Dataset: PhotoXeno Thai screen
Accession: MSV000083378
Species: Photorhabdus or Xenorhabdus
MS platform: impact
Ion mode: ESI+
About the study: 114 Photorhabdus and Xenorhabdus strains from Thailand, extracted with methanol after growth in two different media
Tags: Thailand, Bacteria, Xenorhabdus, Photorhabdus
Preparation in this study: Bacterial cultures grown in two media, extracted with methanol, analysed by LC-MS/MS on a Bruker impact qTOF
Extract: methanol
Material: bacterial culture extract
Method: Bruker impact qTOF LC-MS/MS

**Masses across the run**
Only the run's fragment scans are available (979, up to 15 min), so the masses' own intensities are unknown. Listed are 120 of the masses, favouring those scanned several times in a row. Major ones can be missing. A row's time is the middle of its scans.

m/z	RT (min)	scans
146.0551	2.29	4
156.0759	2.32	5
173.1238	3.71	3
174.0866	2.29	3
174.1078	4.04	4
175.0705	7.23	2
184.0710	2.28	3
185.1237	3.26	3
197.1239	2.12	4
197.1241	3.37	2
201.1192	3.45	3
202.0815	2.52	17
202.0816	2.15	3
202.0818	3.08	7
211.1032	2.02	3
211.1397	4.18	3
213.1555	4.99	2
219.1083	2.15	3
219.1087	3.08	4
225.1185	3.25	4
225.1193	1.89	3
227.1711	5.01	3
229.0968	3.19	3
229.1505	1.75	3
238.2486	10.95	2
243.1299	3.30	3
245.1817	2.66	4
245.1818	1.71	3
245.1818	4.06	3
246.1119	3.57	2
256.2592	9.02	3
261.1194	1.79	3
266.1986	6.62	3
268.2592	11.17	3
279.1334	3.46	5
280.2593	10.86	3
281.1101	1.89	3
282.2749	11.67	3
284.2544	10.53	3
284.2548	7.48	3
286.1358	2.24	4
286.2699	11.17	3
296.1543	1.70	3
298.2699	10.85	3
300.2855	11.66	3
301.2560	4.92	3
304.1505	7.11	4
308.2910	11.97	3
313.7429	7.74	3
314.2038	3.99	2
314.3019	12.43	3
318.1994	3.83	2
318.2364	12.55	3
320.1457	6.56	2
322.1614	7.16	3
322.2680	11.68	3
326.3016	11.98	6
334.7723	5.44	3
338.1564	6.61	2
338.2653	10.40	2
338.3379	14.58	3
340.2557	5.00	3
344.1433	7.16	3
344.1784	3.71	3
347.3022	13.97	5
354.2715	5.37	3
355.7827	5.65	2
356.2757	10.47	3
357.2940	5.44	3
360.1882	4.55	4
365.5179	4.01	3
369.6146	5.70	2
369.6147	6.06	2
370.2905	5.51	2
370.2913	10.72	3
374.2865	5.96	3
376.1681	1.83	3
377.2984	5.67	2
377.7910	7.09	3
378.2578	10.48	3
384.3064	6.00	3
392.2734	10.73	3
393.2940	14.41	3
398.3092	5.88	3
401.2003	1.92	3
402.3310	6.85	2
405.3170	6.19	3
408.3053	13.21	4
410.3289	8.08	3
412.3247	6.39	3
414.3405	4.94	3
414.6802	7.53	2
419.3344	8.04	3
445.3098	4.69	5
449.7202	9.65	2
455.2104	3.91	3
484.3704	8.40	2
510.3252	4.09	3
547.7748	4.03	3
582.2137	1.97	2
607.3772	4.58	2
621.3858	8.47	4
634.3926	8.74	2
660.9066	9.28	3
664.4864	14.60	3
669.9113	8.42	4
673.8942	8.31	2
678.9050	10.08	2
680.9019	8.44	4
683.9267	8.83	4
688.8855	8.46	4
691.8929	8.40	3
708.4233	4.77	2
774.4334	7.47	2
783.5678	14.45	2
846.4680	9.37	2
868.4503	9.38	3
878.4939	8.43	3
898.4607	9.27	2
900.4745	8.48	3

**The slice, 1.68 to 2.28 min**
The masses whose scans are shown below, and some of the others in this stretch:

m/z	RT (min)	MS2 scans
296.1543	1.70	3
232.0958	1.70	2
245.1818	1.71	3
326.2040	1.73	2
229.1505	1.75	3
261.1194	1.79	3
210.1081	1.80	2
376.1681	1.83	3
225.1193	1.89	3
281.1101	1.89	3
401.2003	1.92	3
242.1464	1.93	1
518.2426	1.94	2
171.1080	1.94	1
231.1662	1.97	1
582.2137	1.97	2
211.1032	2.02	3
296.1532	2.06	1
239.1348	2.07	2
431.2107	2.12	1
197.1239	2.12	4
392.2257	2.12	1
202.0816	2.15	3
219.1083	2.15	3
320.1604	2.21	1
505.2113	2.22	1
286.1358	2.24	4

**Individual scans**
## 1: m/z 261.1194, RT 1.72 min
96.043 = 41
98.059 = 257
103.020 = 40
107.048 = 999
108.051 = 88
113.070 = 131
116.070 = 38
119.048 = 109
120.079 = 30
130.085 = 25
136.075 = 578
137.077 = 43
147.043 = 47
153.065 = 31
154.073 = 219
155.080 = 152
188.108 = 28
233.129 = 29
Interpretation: Likely cyclo(tyrosyl-prolyl), O=C1NC(Cc2ccc(O)cc2)C(=O)N2CCCC12 or a close isomer (C14H16N2O3, [M+H]+). Class: Carboxylic acids and derivatives.
Assigned peaks:
  96.043 = C5H6NO+
  98.059 = C5H8NO+
  107.048 = C7H7O+
  113.070 = C5H9N2O+
  119.048 = C8H7O+
  136.075 = C8H10NO+
  147.043 = C9H7O2+
  155.080 = C7H11N2O2+

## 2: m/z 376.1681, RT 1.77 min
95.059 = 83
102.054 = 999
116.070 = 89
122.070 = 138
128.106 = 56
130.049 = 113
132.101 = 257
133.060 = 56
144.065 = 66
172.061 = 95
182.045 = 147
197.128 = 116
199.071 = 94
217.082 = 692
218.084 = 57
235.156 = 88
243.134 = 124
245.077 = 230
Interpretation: C15H26N3O8+; most likely C15H25N3O8 as [M+H]+. No structure assigned. Class: Polypeptides.
Structure candidates for C15H25N3O8 [M+H]+, most likely first:
  Asp-Glu-Ile, CCC(C)C(NC(=O)C(CCC(=O)O)NC(=O)C(N)CC(=O)O)C(=O)O: 0.07
  Asp-Glu-Leu, CC(C)CC(NC(=O)C(CCC(=O)O)NC(=O)C(N)CC(=O)O)C(=O)O: 0.06
  other: 0.87
Assigned peaks:
  95.059 = C5H7N2+
  102.054 = C4H8NO2+
  116.070 = C5H10NO2+
  122.070 = C6H8N3+
  128.106 = C7H14NO+
  130.049 = C5H8NO3+
  132.101 = C6H14NO2+
  133.060 = C4H9N2O3+
  144.065 = C6H10NO3+
  172.061 = C7H10NO4+
  182.045 = C8H8NO4+
  197.128 = C10H17N2O2+
  199.071 = C8H11N2O4+
  217.082 = C8H13N2O5+
  243.134 = C11H19N2O4+

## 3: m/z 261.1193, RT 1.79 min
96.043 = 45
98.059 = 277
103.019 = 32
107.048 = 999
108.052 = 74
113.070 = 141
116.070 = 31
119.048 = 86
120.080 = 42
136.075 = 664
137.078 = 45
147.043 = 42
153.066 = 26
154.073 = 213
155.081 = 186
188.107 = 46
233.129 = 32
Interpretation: Likely cyclo(tyrosyl-prolyl), O=C1NC(Cc2ccc(O)cc2)C(=O)N2CCCC12 or a close isomer (C14H16N2O3, [M+H]+).
Assigned peaks:
  96.043 = C5H6NO+
  98.059 = C5H8NO+
  107.048 = C7H7O+
  113.070 = C5H9N2O+
  119.048 = C8H7O+
  120.080 = C8H10N+
  136.075 = C8H10NO+
  147.043 = C9H7O2+
  155.081 = C7H11N2O2+
  188.107 = C12H14NO+

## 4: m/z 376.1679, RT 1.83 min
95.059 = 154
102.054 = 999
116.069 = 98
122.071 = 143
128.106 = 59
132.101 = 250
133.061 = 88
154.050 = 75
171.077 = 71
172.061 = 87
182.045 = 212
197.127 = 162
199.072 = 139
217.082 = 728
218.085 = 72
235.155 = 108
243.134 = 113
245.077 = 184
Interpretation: C15H26N3O8+; most likely C15H25N3O8 as [M+H]+. No structure assigned. Class: Polypeptides.
Structure candidates for C15H25N3O8 [M+H]+, most likely first:
  Asp-Glu-Ile, CCC(C)C(NC(=O)C(CCC(=O)O)NC(=O)C(N)CC(=O)O)C(=O)O: 0.07
  Asp-Glu-Leu, CC(C)CC(NC(=O)C(CCC(=O)O)NC(=O)C(N)CC(=O)O)C(=O)O: 0.06
  other: 0.87
Assigned peaks:
  95.059 = C5H7N2+
  102.054 = C4H8NO2+
  116.069 = C5H10NO2+
  122.071 = C6H8N3+
  128.106 = C7H14NO+
  132.101 = C6H14NO2+
  133.061 = C4H9N2O3+
  154.050 = C7H8NO3+
  171.077 = C7H11N2O3+
  172.061 = C7H10NO4+
  182.045 = C8H8NO4+
  197.127 = C10H17N2O2+
  199.072 = C8H11N2O4+
  217.082 = C8H13N2O5+
  243.134 = C11H19N2O4+

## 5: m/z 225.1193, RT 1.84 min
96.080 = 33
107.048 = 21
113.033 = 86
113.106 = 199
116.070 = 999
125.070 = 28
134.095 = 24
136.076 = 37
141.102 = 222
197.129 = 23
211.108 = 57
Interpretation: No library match. Formula candidates: C11H17N2O3+ 0.12. By mass alone: 116.070 C5H10NO2+, 113.106 C6H13N2+.

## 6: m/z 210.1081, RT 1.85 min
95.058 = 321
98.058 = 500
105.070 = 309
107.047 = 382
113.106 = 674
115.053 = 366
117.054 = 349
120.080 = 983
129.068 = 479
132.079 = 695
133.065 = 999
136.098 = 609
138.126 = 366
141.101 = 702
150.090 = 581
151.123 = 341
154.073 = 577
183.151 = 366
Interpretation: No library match. No confident formula. By mass alone: 151.123 C9H15N2+.

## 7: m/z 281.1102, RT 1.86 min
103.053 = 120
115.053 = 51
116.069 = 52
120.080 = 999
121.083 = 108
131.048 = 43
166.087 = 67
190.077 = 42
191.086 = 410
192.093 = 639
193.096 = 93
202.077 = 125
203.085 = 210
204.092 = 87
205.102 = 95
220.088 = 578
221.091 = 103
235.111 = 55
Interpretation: Tentative composition C13H17N2O5+. A better scan would help confirm this. Much of the strong signal is not assigned to this ion.

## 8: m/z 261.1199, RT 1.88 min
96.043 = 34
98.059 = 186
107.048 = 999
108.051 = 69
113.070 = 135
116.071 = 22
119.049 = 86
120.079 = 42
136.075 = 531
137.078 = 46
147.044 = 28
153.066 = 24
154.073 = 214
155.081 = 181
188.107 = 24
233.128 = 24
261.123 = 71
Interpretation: Likely cyclo(tyrosyl-prolyl), O=C1NC(Cc2ccc(O)cc2)C(=O)N2CCCC12 or a close isomer (C14H16N2O3, [M+H]+). Class: Carboxylic acids and derivatives.
Assigned peaks:
  98.059 = C5H8NO+
  107.048 = C7H7O+
  113.070 = C5H9N2O+
  119.049 = C8H7O+
  120.079 = C8H10N+
  136.075 = C8H10NO+
  155.081 = C7H11N2O2+
  261.123 = precursor

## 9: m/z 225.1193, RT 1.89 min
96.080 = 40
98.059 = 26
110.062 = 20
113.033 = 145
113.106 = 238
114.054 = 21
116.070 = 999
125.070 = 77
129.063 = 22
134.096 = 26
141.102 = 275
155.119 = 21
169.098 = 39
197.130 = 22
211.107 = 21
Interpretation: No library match. Formula candidates: C11H17N2O3+ 0.54. Top candidate: [M+H]+ of C11H16N2O3. Under C11H17N2O3+: fragment formulas: 141.102 C7H13N2O+, 125.070 C6H9N2O+, 116.070 C5H10NO2+, 113.106 C6H13N2+, 113.033 C4H5N2O2+.

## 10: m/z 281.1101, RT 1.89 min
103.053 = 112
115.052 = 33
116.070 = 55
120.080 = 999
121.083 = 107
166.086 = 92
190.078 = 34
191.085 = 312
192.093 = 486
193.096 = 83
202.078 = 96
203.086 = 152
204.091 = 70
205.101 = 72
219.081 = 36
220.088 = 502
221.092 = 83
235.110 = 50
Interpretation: Tentative composition C13H17N2O5+. A better scan would help confirm this. Much of the strong signal is not assigned to this ion.

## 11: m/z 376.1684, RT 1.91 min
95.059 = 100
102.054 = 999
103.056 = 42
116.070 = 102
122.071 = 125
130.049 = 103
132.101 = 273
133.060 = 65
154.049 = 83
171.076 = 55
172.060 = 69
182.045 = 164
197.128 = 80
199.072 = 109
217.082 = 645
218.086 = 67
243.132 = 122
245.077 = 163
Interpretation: C15H26N3O8+; most likely C15H25N3O8 as [M+H]+. No structure assigned. Class: Polypeptides.
Structure candidates for C15H25N3O8 [M+H]+, most likely first:
  Asp-Glu-Ile, CCC(C)C(NC(=O)C(CCC(=O)O)NC(=O)C(N)CC(=O)O)C(=O)O: 0.07
  Asp-Glu-Leu, CC(C)CC(NC(=O)C(CCC(=O)O)NC(=O)C(N)CC(=O)O)C(=O)O: 0.06
  other: 0.87
Assigned peaks:
  95.059 = C5H7N2+
  102.054 = C4H8NO2+
  116.070 = C5H10NO2+
  122.071 = C6H8N3+
  130.049 = C5H8NO3+
  132.101 = C6H14NO2+
  133.060 = C4H9N2O3+
  154.049 = C7H8NO3+
  171.076 = C7H11N2O3+
  172.060 = C7H10NO4+
  182.045 = C8H8NO4+
  197.128 = C10H17N2O2+
  199.072 = C8H11N2O4+
  217.082 = C8H13N2O5+
  243.132 = C11H19N2O4+

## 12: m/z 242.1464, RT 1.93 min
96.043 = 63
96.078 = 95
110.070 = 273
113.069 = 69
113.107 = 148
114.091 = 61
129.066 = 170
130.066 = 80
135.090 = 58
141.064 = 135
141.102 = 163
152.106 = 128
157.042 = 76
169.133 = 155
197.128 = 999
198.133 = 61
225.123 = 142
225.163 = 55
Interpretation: Tentative composition C11H20N3O3+. A better scan would help confirm this.
Assigned peaks:
  96.043 = C5H6NO+
  96.078 = C6H10N+
  110.070 = C5H8N3+
  113.069 = C5H9N2O+
  113.107 = C6H13N2+
  114.091 = C6H12NO+
  129.066 = C5H9N2O2+
  130.066 = C9H8N+
  135.090 = C8H11N2+
  141.064 = C6H9N2O2+
  141.102 = C7H13N2O+
  152.106 = C9H14NO+
  169.133 = C9H17N2O+
  197.128 = C10H17N2O2+
  225.123 = C11H17N2O3+

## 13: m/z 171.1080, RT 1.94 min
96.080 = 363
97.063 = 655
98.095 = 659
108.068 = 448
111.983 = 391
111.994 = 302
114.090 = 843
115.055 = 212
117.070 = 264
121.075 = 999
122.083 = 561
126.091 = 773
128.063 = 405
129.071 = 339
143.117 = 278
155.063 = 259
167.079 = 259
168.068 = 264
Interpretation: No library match. No confident formula. By mass alone: 98.095 C6H12N+.

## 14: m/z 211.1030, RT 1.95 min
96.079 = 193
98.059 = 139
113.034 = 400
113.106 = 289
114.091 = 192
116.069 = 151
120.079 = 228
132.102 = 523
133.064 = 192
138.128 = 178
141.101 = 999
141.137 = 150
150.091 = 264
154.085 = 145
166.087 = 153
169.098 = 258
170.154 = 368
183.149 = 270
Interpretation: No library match. No confident formula. By mass alone: 138.128 C9H16N+, 116.069 C5H10NO2+, 113.106 C6H13N2+.

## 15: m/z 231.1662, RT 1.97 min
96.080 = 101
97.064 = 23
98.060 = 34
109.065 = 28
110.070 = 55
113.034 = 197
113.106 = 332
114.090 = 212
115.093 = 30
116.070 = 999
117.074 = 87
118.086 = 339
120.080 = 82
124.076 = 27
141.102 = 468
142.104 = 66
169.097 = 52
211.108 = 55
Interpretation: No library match. Formula candidates: C11H23N2O3+ 0.17.

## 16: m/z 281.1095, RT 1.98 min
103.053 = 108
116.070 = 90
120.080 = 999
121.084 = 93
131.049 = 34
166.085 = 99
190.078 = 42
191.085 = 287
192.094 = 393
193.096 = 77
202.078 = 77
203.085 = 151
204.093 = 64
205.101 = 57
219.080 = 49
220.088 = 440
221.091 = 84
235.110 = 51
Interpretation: The ion is C13H17N2O5+. A better scan would help confirm this. Much of the strong signal is not assigned to this ion.

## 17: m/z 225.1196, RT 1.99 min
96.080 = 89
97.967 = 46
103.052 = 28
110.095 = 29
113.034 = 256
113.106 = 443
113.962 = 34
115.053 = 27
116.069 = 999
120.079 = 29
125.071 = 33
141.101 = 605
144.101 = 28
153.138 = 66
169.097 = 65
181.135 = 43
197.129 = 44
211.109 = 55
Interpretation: Tentative composition C11H17N2O3+. A better scan would help confirm this.
Assigned peaks:
  96.080 = C6H10N+
  113.034 = C4H5N2O2+
  113.106 = C6H13N2+
  116.069 = C5H10NO2+
  141.101 = C7H13N2O+
  153.138 = C9H17N2+
  169.097 = C8H13N2O2+
  197.129 = C10H17N2O2+
  211.109 = C10H15N2O3+

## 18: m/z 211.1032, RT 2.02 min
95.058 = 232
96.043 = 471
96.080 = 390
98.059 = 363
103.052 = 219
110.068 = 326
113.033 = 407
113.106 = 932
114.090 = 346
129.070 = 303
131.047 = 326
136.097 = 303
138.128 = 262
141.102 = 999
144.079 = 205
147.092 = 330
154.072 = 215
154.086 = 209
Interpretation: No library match. No confident formula. By mass alone: 138.128 C9H16N+, 113.106 C6H13N2+.

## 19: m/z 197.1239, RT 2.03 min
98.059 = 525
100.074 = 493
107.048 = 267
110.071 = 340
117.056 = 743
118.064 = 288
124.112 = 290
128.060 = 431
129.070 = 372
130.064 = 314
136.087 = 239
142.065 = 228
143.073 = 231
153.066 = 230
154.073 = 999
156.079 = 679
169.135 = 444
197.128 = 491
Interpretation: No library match. No confident formula. By mass alone: 124.112 C8H14N+.

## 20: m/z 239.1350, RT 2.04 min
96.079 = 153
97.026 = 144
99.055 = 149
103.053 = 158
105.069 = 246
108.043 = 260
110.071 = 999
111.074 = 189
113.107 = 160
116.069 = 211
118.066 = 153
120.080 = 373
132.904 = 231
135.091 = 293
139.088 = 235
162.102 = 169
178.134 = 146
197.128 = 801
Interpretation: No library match. Formula candidates: C12H19N2O3+ 0.08. By mass alone: 116.069 C5H10NO2+, 113.107 C6H13N2+.

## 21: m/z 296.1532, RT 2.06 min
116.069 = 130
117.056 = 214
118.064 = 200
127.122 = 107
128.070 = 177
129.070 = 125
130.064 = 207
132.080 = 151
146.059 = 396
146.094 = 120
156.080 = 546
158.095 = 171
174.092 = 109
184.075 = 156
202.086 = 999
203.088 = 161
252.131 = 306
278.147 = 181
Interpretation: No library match. No confident formula. By mass alone: 127.122 C7H15N2+, 116.069 C5H10NO2+.

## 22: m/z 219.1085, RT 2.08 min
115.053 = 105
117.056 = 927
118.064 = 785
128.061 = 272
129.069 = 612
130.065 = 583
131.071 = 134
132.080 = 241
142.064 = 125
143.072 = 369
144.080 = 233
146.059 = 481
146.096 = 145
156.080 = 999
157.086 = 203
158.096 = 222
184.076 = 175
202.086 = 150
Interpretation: C12H15N2O2+; most likely C12H14N2O2 as [M+H]+. No structure assigned.
Assigned peaks:
  115.053 = C9H7+
  118.064 = C8H8N+
  129.069 = C10H9+
  130.065 = C9H8N+
  132.080 = C9H10N+
  142.064 = C10H8N+
  144.080 = C10H10N+
  146.059 = C9H8NO+
  146.096 = C10H12N+
  156.080 = C11H10N+
  158.096 = C11H12N+
  184.076 = C12H10NO+
  202.086 = C12H12NO2+

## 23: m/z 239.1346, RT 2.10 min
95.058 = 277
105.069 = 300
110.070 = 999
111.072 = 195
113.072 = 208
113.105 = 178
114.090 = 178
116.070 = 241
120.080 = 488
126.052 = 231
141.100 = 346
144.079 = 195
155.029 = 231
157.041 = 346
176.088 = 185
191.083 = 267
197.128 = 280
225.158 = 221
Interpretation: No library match. No confident formula. By mass alone: 116.070 C5H10NO2+, 113.105 C6H13N2+.

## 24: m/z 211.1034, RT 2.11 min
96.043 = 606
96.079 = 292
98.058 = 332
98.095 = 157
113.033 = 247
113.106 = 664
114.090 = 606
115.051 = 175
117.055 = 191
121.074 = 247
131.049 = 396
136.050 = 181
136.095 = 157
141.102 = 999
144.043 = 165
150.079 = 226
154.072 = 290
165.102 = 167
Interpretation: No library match. No confident formula. By mass alone: 136.095 C5H14NO3+, 113.106 C6H13N2+, 98.095 C6H12N+.

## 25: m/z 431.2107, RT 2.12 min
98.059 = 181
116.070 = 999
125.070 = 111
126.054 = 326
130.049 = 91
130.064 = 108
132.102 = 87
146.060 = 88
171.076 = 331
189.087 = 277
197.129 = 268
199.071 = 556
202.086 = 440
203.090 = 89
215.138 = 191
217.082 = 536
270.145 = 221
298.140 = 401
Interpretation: C18H31N4O8+; most likely C18H30N4O8 as [M+H]+. No structure assigned.
Assigned peaks:
  98.059 = C5H8NO+
  116.070 = C5H10NO2+
  125.070 = C6H9N2O+
  126.054 = C6H8NO2+
  130.049 = C5H8NO3+
  130.064 = C9H8N+
  132.102 = C6H14NO2+
  146.060 = C9H8NO+
  171.076 = C7H11N2O3+
  189.087 = C7H13N2O4+
  197.129 = C10H17N2O2+
  199.071 = C8H11N2O4+
  202.086 = C12H12NO2+
  215.138 = C10H19N2O3+
  217.082 = C8H13N2O5+

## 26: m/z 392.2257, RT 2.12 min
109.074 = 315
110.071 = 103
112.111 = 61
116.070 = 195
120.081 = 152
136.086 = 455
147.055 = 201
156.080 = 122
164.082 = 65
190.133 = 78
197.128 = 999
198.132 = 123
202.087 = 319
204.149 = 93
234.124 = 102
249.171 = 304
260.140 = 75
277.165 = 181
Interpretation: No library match. No confident formula. By mass alone: 120.081 C8H10N+, 116.070 C5H10NO2+, 112.111 C7H14N+. Commonly read as 120.081 (phenylalanine immonium), though other structures fit.

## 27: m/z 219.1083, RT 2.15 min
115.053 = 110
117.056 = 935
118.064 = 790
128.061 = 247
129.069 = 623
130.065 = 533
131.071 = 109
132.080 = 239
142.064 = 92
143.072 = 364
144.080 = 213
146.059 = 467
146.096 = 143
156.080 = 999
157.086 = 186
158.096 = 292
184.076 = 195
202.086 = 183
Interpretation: C12H15N2O2+; most likely C12H14N2O2 as [M+H]+. No structure assigned.
Assigned peaks:
  115.053 = C9H7+
  118.064 = C8H8N+
  129.069 = C10H9+
  130.065 = C9H8N+
  132.080 = C9H10N+
  142.064 = C10H8N+
  144.080 = C10H10N+
  146.059 = C9H8NO+
  146.096 = C10H12N+
  156.080 = C11H10N+
  158.096 = C11H12N+
  184.076 = C12H10NO+
  202.086 = C12H12NO2+

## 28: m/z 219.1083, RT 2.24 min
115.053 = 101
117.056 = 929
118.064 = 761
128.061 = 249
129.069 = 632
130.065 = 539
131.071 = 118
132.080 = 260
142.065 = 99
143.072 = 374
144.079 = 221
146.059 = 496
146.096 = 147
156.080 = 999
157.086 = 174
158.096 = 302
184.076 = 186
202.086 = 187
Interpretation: C12H15N2O2+; most likely C12H14N2O2 as [M+H]+. No structure assigned.
Assigned peaks:
  115.053 = C9H7+
  118.064 = C8H8N+
  129.069 = C10H9+
  130.065 = C9H8N+
  132.080 = C9H10N+
  142.065 = C10H8N+
  144.079 = C10H10N+
  146.059 = C9H8NO+
  146.096 = C10H12N+
  156.080 = C11H10N+
  158.096 = C11H12N+
  184.076 = C12H10NO+
  202.086 = C12H12NO2+

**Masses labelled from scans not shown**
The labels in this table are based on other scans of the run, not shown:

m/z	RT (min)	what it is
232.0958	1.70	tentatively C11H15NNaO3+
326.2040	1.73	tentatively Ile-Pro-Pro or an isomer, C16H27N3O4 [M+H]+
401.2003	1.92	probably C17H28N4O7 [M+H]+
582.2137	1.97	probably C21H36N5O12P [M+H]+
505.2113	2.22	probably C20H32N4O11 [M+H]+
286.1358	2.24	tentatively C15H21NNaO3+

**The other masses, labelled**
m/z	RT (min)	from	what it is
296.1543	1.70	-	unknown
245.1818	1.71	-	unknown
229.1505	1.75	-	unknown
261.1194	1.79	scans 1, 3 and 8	likely cyclo(tyrosyl-prolyl) or an isomer, C14H16N2O3 [M+H]+
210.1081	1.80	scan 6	unknown
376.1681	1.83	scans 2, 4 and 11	probably C15H25N3O8 [M+H]+
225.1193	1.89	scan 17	tentatively C11H17N2O3+
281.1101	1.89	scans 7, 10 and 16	tentatively C13H17N2O5+ (the spectrum may be mixed)
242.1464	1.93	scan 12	tentatively C11H20N3O3+
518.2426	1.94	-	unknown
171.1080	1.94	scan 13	unknown
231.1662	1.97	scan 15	unknown
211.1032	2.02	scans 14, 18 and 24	unknown
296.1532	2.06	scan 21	unknown
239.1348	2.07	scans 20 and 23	unknown
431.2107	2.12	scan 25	probably C18H30N4O8 [M+H]+
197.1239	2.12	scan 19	unknown
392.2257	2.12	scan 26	unknown
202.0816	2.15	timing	probably [M+H-NH3]+ of the molecule that gives 219.1083 (C12H14N2O2)
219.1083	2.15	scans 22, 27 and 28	probably C12H14N2O2 [M+H]+
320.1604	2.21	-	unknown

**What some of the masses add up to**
- At 2.15 min, 2 masses probably come from one molecule, C12H14N2O2: 219.1083 [M+H]+ and 202.0816 [M+H-NH3]+.